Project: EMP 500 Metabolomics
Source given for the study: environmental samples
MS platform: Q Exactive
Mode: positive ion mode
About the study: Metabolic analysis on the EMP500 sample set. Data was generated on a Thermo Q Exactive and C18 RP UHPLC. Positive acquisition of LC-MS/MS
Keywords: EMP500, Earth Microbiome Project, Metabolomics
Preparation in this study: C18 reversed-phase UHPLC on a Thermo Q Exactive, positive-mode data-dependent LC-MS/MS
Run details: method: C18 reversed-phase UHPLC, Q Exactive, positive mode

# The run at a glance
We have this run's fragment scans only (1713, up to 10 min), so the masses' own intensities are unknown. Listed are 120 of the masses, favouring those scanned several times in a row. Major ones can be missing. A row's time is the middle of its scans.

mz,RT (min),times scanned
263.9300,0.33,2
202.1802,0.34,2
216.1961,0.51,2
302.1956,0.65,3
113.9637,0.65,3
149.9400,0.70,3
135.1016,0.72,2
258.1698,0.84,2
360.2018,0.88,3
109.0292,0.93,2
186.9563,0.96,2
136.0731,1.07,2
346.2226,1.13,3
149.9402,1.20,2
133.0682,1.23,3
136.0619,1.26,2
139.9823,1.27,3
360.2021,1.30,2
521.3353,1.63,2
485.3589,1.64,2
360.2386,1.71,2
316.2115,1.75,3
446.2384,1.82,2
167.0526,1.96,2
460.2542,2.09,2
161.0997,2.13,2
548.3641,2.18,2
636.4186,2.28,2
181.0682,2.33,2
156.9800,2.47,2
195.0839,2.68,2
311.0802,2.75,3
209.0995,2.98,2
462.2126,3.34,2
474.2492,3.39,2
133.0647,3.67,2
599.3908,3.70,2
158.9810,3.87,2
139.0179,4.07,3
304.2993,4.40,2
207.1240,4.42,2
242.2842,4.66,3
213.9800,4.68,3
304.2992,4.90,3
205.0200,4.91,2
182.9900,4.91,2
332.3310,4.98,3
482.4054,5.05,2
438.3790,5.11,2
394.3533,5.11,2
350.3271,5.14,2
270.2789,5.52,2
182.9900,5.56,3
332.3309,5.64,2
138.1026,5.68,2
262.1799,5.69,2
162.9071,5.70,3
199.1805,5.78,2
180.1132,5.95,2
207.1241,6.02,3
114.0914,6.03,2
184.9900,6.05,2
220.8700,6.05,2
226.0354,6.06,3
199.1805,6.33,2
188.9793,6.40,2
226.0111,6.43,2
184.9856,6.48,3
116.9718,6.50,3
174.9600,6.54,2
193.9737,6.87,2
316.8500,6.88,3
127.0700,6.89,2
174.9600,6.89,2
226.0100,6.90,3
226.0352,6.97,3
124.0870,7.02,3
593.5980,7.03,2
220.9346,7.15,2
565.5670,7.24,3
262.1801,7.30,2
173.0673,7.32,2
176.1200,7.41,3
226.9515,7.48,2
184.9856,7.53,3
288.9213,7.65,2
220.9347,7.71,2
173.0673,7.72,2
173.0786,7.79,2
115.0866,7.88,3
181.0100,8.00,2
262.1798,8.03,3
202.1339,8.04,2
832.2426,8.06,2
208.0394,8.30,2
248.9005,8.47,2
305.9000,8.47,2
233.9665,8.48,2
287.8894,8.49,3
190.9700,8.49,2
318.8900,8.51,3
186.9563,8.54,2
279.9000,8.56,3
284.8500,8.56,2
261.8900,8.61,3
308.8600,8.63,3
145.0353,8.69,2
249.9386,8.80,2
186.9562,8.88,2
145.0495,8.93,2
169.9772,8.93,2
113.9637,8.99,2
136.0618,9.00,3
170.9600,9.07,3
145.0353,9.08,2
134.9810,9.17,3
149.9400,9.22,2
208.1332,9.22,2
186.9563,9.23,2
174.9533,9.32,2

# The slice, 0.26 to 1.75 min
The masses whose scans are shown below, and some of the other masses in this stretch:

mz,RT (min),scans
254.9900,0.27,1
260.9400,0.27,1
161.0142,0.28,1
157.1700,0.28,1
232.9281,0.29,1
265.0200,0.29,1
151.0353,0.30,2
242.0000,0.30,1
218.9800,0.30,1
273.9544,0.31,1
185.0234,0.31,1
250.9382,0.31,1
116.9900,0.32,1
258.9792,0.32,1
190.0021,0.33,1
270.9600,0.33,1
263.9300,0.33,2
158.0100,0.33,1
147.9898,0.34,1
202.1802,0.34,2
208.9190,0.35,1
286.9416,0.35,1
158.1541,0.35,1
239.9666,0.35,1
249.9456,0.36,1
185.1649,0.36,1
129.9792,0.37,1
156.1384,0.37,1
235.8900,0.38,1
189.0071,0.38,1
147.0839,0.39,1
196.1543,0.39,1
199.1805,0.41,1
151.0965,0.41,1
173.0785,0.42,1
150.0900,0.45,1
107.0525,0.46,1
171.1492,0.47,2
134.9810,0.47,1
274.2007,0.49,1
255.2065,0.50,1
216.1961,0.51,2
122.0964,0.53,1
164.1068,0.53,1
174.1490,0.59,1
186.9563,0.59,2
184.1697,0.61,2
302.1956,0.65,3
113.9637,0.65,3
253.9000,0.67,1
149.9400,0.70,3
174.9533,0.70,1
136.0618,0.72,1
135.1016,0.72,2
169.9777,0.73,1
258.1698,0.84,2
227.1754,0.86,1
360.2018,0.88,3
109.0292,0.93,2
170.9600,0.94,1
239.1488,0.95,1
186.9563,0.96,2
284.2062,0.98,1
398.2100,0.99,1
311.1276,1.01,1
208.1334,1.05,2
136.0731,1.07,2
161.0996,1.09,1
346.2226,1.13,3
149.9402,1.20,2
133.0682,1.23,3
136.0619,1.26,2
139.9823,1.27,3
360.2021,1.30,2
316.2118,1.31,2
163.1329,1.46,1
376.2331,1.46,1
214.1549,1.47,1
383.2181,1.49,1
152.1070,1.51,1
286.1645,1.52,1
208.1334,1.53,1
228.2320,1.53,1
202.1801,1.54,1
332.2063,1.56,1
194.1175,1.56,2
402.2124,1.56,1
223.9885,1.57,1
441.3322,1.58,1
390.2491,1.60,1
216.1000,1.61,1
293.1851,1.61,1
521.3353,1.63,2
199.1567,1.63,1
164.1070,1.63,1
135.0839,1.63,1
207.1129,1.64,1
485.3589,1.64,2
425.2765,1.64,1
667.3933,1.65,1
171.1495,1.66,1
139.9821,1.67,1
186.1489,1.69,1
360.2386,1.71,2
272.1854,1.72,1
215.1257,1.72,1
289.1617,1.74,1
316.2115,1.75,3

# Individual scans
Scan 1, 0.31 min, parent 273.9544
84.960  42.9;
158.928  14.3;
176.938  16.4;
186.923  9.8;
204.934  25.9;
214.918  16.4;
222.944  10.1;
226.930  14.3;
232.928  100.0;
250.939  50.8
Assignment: Likely inorganic or metal-containing ion.

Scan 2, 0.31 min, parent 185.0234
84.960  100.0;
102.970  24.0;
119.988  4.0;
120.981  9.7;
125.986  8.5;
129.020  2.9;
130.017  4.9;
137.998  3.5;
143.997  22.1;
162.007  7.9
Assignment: Reads as calcium adduct ion (CaC5H9N2O3+).

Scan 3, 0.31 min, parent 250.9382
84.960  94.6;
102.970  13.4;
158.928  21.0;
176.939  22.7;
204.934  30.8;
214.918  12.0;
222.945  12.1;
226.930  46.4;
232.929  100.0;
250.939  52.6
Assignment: Likely inorganic or metal-containing ion.

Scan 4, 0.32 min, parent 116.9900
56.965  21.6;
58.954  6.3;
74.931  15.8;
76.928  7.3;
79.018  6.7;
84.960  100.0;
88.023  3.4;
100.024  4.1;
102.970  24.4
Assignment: Likely inorganic or metal-containing ion.

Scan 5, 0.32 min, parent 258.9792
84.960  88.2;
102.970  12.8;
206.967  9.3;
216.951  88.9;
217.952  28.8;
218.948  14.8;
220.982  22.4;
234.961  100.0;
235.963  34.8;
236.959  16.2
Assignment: Likely inorganic or metal-containing ion.

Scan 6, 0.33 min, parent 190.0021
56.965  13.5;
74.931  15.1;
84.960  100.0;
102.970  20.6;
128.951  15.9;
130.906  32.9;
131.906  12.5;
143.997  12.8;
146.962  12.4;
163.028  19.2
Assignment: Likely inorganic or metal-containing ion.

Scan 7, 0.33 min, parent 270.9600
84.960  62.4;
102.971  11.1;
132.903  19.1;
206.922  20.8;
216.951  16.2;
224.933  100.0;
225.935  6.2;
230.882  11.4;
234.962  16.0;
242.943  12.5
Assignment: Likely inorganic or metal-containing ion.

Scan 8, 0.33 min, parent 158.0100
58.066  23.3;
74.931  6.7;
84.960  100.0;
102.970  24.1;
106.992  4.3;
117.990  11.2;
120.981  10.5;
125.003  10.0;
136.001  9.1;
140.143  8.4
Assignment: Likely inorganic or metal-containing ion.

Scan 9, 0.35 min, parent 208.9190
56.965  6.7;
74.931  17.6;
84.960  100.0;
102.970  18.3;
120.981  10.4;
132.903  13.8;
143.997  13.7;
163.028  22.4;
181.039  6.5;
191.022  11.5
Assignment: Likely inorganic or metal-containing ion.

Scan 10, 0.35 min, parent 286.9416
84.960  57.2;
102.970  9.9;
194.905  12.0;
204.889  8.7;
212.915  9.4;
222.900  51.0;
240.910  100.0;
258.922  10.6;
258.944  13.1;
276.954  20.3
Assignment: Likely inorganic or metal-containing ion.

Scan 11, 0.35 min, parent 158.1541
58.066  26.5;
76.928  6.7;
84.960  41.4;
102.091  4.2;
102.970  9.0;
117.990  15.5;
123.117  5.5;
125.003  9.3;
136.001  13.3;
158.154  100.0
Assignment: Best ion formula, uncertain: C9H20NO+.

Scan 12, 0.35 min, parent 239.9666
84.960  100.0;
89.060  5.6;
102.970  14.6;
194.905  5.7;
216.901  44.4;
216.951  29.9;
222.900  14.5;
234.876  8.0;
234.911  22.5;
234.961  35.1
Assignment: Likely inorganic or metal-containing ion. This scan alone may not settle the call.

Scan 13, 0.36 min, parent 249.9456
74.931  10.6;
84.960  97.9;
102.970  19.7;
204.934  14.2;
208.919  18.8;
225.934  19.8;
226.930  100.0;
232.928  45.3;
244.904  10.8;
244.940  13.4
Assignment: Likely inorganic or metal-containing ion.

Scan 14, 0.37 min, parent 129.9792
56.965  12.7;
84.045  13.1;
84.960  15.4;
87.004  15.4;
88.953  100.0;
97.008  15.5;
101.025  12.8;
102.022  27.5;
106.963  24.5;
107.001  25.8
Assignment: Reads as nickel adduct ion (NiC3H6NO+). This scan alone may not settle the call.

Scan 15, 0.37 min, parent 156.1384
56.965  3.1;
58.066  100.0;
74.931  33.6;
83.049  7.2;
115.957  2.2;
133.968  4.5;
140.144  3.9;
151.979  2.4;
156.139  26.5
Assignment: [M+H]+ of C9H17NO; best candidate, uncertain: Triacetonamine, CC1(C)CC(=O)CC(C)(C)N1. Likely class: Piperidines.
Fragment ions:
  156.139 C9H18NO+ (precursor)
  83.049 C5H7O+ (loss of C4H11N)
  58.066 C3H8N+ (loss of C6H10O)
Candidates for C9H17NO [M+H]+, with the chance of each:
  Triacetonamine, CC1(C)CC(=O)CC(C)(C)N1 (0.67)
  2,2,6,6-tetramethylpiperidin-3-one, CC1(C)CCC(=O)C(C)(C)N1 (0.03)
  other (0.30)

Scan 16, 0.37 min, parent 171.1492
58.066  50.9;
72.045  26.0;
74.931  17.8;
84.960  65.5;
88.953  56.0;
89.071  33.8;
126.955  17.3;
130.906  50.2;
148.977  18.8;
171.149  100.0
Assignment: C9H19N2O+; most likely C9H18N2O as [M+H]+. No structure assigned. Some main peaks are unassigned, so the spectrum may be mixed.

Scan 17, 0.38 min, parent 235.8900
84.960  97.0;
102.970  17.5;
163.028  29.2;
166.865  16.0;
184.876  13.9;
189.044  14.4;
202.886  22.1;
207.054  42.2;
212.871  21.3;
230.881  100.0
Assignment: Likely inorganic or metal-containing ion.

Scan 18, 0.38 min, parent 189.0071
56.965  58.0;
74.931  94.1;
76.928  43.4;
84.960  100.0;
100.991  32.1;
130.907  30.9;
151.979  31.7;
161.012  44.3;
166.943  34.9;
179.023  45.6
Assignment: Likely inorganic or metal-containing ion.

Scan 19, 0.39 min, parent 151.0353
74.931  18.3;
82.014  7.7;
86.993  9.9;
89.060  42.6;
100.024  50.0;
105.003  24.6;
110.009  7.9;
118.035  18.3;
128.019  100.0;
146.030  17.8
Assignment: Reads as magnesium adduct ion (MgC5H7N2O2+).

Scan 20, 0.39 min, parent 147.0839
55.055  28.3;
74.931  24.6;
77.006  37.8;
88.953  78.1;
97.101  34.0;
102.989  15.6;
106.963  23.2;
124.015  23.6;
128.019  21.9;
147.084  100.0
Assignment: C7H15OS+; most likely C7H14OS as [M+H]+. No structure assigned. Some main peaks are unassigned, so the spectrum may be mixed.

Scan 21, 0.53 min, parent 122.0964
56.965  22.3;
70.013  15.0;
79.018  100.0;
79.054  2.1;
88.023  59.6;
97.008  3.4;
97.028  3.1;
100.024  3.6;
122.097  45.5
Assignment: Best ion formula, uncertain: C8H12N+. This scan alone may not settle the call. Some main peaks are unassigned, so the spectrum may be mixed.

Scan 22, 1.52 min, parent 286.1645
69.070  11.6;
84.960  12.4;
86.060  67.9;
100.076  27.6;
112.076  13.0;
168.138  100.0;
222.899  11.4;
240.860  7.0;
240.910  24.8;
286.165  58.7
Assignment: Fragments with one fitting formula: 168.138 C10H18NO+, 112.076 C6H10NO+, 100.076 C5H10NO+, 86.060 C4H8NO+, 69.070 C5H9+. Ranked ion formulas (unconfirmed): C14H24NO5+, score 0.41. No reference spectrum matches.

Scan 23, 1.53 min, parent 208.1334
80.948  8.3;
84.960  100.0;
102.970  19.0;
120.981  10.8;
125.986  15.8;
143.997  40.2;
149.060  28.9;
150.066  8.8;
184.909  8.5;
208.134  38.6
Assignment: Best ion formula, uncertain: C12H18NO2+. Some main peaks are unassigned, so the spectrum may be mixed.

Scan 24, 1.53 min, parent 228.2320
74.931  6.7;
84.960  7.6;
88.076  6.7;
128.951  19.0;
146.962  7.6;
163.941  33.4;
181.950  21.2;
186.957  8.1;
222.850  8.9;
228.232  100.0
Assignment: Likely inorganic or metal-containing ion.

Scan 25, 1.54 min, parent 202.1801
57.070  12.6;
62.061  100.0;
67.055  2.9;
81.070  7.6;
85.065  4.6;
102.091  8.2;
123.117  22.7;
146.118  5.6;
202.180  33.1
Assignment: Likely 4-Hydroxy-1-(2-hydroxyethyl)-2,2,6,6-tetramethylpiperidine, CC1(C)CC(O)CC(C)(C)N1CCO (C11H23NO2, [M+H]+).
Fragment ions:
  202.180 C11H24NO2+ (precursor)
  146.118 C7H16NO2+ (loss of C4H8)
  123.117 C9H15+
  102.091 C5H12NO+ (loss of C6H12O)
  85.065 C5H9O+ (loss of C6H15NO)
  81.070 C6H9+
  62.061 C2H8NO+ (loss of C9H16O)
  57.070 C4H9+ (loss of C7H15NO2)
Candidates for C11H23NO2 [M+H]+, with the chance of each:
  4-Hydroxy-1-(2-hydroxyethyl)-2,2,6,6-tetramethylpiperidine, CC1(C)CC(O)CC(C)(C)N1CCO (0.85)
  other (0.15)

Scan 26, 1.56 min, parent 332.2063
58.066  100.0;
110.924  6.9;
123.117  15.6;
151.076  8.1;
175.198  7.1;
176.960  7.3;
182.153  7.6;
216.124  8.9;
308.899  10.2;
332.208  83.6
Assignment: Best ion formula, uncertain: C16H30NO6+. This scan alone may not settle the call.
Fragment ions:
  332.208 C16H30NO6+ (precursor)
  216.124 C10H18NO4+ (loss of C6H12O2)
  151.076 C9H11O2+
  123.117 C9H15+
  58.066 C3H8N+

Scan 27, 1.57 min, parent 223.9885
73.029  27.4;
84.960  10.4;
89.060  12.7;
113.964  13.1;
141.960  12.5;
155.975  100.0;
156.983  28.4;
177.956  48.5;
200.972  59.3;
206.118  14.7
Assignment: Likely inorganic or metal-containing ion.

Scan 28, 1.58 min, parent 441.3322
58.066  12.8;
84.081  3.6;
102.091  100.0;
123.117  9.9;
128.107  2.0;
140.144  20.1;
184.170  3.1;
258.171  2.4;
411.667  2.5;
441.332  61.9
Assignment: C24H45N2O5+; most likely C24H44N2O5 as [M+H]+. No structure assigned. Likely class: Piperidines.
Fragment ions:
  441.332 C24H45N2O5+ (precursor)
  140.144 C9H18N+
  123.117 C9H15+
  102.091 C5H12NO+
  58.066 C3H8N+
Candidates for C24H44N2O5 [M+H]+, with the chance of each:
  CC1(C)CC(OC(=O)CCC(=O)OC2CC(C)(C)N(CCO)C(C)(C)C2)CC(C)(C)N1 (in silico) (0.16)
  other (0.84)

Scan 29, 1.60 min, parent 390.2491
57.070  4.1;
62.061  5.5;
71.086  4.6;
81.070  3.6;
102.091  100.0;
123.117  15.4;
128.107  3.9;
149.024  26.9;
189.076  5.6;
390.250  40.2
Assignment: C19H36NO7+; most likely C19H35NO7 as [M+H]+. No structure assigned.
Fragment ions:
  390.250 C19H36NO7+ (precursor)
  189.076 C8H13O5+
  149.024 C8H5O3+
  123.117 C9H15+
  102.091 C5H12NO+
  71.086 C5H11+
  62.061 C2H8NO+
  57.070 C4H9+
Candidates for C19H35NO7 [M+H]+, with the chance of each:
  CC1(C)CC(OC(=O)CCC(=O)OCCOCCO)CC(C)(C)N1CCO (in silico) (0.16)
  other (0.84)

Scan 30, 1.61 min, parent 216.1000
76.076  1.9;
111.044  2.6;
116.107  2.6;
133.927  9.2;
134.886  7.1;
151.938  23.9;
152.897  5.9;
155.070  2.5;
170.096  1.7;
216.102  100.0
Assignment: Fragments with one fitting formula: 170.096 C12H12N+, 155.070 C8H11O3+, 111.044 C6H7O2+, 76.076 C3H10NO+. No confident formula. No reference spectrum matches.

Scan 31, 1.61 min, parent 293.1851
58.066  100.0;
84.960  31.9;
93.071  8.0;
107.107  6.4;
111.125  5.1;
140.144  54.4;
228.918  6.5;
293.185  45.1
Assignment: Fragments with one fitting formula: 140.144 C9H18N+, 58.066 C3H8N+. No confident formula. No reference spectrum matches.

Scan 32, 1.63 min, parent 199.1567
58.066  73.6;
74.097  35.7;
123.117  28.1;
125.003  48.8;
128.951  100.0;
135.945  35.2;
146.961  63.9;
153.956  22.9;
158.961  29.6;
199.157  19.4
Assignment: Fragments with one fitting formula: 123.117 C9H15+, 74.097 C4H12N+, 58.066 C3H8N+. No confident formula. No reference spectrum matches.

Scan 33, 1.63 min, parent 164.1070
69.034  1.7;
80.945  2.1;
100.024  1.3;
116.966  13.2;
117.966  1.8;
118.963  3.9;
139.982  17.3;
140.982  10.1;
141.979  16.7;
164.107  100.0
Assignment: Best ion formula, uncertain: C10H14NO+.

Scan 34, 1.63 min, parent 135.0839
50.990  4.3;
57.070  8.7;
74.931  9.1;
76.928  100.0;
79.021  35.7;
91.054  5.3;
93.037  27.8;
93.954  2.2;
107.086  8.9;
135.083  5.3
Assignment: Best ion formula, uncertain: C6H15OS+. Some main peaks are unassigned, so the spectrum may be mixed.

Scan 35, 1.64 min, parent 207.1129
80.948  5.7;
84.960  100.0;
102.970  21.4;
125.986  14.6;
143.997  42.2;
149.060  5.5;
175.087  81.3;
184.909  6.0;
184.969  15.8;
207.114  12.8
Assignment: Best ion formula, uncertain: C11H15N2O2+. Some main peaks are unassigned, so the spectrum may be mixed.

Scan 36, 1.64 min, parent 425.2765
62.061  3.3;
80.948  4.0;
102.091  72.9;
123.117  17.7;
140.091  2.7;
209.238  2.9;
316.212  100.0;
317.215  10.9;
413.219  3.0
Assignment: Fragments with one fitting formula: 123.117 C9H15+, 102.091 C5H12NO+. Ranked ion formulas (unconfirmed): C21H37N4O5+, score 0.29. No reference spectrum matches.

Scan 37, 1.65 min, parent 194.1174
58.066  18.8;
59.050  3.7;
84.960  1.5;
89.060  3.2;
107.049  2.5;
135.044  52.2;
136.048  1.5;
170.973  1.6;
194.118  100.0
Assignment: C11H16NO2+; most likely C11H16NO2 as [M]+. No structure assigned.
Fragment ions:
  194.118 C11H16NO2+ (precursor)
  135.044 C8H7O2+ (loss of C3H9N)
  107.049 C7H7O+ (loss of C4H9NO)
  59.050 C3H7O+ (loss of C8H9NO)
  58.066 C3H8N+ (loss of C8H8O2)
Candidates for C11H16NO2 [M]+, with the chance of each:
  (4-carboxyphenyl)methyl-trimethylazanium, C[N+](C)(C)Cc1ccc(C(=O)O)cc1 (0.57)
  (3-carboxyphenyl)methyl-trimethylazanium, C[N+](C)(C)Cc1cccc(C(=O)O)c1 (0.06)
  other (0.37)

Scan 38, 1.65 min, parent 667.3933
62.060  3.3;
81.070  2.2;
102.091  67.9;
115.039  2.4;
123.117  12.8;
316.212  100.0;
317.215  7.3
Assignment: Fragments with one fitting formula: 123.117 C9H15+, 102.091 C5H12NO+. No confident formula. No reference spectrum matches.

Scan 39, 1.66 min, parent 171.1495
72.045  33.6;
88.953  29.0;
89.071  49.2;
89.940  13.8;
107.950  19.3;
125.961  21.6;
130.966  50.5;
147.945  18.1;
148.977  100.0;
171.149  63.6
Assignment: Best ion formula, uncertain: C9H19N2O+. Some main peaks are unassigned, so the spectrum may be mixed.

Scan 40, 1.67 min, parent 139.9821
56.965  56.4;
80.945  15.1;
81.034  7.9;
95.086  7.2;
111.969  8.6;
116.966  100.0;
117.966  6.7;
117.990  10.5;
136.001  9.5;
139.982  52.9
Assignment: Likely inorganic or metal-containing ion.

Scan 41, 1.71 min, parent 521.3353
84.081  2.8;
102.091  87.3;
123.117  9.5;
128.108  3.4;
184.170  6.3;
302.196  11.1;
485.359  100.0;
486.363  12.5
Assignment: Precursor loses HCl to 485.359. Fragments with one fitting formula: 123.117 C9H15+, 102.091 C5H12NO+. No confident formula. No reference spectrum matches.

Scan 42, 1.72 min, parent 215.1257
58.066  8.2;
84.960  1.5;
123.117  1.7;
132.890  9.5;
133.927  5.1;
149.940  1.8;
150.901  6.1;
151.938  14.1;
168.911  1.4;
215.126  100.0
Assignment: The ion is C9H20NaO4+. Another ion of the same compound would help confirm this.

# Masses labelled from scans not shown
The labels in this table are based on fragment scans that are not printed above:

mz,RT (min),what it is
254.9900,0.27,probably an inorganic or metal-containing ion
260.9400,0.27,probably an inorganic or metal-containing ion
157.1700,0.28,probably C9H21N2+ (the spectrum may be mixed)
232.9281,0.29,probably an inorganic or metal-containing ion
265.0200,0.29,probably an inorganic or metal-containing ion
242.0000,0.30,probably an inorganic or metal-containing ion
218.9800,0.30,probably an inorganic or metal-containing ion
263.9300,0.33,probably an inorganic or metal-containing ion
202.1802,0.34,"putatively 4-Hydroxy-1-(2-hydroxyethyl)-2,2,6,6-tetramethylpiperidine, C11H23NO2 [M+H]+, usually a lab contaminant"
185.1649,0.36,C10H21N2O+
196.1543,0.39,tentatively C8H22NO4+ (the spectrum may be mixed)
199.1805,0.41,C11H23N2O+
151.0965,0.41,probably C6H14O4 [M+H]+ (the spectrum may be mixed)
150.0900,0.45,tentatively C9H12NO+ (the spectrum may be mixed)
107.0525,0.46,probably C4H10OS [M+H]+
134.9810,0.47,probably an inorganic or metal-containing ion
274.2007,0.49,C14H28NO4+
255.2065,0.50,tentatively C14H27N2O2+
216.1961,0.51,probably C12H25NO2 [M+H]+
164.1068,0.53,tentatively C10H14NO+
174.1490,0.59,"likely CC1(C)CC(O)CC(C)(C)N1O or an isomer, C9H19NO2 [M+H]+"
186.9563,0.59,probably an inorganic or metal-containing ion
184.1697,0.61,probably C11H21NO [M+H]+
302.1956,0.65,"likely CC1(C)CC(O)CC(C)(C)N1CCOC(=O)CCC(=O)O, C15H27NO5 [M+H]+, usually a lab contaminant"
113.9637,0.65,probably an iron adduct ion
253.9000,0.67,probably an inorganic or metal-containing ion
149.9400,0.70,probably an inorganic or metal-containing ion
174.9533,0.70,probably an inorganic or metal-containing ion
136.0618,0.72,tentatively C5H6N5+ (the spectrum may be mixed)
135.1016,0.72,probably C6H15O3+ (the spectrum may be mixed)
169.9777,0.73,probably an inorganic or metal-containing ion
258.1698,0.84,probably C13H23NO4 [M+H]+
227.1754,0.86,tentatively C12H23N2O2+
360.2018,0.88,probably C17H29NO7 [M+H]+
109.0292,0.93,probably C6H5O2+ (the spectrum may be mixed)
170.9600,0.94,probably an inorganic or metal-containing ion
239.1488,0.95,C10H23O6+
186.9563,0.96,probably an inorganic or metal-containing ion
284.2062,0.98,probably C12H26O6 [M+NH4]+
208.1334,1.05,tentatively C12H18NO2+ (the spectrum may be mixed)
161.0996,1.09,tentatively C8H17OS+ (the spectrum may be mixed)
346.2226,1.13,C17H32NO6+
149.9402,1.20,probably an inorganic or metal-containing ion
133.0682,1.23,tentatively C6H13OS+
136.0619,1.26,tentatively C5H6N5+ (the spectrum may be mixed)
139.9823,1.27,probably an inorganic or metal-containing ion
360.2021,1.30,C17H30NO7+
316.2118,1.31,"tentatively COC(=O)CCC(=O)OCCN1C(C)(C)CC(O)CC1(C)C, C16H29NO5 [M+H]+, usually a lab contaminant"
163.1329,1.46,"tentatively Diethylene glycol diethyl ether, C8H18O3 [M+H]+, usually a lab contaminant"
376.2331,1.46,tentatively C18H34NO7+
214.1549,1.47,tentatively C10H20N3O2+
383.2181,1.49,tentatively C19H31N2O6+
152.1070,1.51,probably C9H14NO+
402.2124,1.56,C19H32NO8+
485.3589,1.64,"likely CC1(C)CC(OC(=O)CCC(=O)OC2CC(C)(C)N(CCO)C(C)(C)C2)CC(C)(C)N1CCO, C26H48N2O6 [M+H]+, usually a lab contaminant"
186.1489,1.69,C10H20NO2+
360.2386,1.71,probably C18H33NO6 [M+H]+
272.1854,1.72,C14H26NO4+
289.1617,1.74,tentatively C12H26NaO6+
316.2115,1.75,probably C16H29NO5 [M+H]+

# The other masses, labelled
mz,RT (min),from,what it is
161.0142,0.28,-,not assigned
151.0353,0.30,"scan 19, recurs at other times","probably a magnesium adduct ion (perhaps background, or a peak's tail)"
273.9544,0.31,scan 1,probably an inorganic or metal-containing ion
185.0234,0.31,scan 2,probably a calcium adduct ion
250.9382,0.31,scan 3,probably an inorganic or metal-containing ion
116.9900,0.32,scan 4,probably an inorganic or metal-containing ion
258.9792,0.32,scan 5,probably an inorganic or metal-containing ion
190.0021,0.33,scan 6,probably an inorganic or metal-containing ion
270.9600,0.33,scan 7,probably an inorganic or metal-containing ion
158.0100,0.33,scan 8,probably an inorganic or metal-containing ion
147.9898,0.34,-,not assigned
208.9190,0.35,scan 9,probably an inorganic or metal-containing ion
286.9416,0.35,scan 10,probably an inorganic or metal-containing ion
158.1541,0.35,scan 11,tentatively C9H20NO+
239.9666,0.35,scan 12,probably an inorganic or metal-containing ion
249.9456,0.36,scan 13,probably an inorganic or metal-containing ion
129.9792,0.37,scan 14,probably a nickel adduct ion
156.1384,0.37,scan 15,"tentatively Triacetonamine, C9H17NO [M+H]+, usually a lab contaminant"
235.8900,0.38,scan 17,probably an inorganic or metal-containing ion
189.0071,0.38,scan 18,probably an inorganic or metal-containing ion
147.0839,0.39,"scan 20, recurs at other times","probably C7H14OS [M+H]+ (the spectrum may be mixed) (perhaps background, or a peak's tail)"
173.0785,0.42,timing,probably [M+Na]+ of the molecule that gives 151.0965 (C6H14O4)
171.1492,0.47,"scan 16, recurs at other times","probably C9H18N2O [M+H]+ (the spectrum may be mixed) (perhaps background, or a peak's tail)"
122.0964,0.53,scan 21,tentatively C8H12N+ (the spectrum may be mixed)
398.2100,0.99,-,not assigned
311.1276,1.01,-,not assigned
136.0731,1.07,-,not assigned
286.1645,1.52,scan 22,not assigned
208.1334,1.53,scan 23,tentatively C12H18NO2+ (the spectrum may be mixed)
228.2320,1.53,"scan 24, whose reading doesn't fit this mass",not assigned
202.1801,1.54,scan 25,"likely 4-Hydroxy-1-(2-hydroxyethyl)-2,2,6,6-tetramethylpiperidine, C11H23NO2 [M+H]+, usually a lab contaminant"
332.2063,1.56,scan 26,tentatively C16H30NO6+
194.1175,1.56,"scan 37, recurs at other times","probably C11H16NO2 [M]+ (perhaps background, or a peak's tail)"
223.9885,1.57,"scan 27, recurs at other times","probably an inorganic or metal-containing ion (perhaps background, or a peak's tail)"
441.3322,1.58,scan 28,probably C24H44N2O5 [M+H]+
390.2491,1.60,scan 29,probably C19H35NO7 [M+H]+
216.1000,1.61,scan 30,not assigned
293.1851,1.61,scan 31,not assigned
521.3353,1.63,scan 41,not assigned
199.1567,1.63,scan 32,not assigned
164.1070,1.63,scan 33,tentatively C10H14NO+
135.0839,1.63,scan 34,tentatively C6H15OS+ (the spectrum may be mixed)
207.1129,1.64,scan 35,tentatively C11H15N2O2+ (the spectrum may be mixed)
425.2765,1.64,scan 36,not assigned
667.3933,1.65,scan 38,not assigned
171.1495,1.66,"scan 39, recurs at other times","tentatively C9H19N2O+ (the spectrum may be mixed) (perhaps background, or a peak's tail)"
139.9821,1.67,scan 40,probably an inorganic or metal-containing ion
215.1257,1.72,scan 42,probably C9H20NaO4+

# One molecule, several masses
- At 0.41 min, 2 masses probably come from one molecule, C6H14O4: 151.0965 [M+H]+ and 173.0785 [M+Na]+.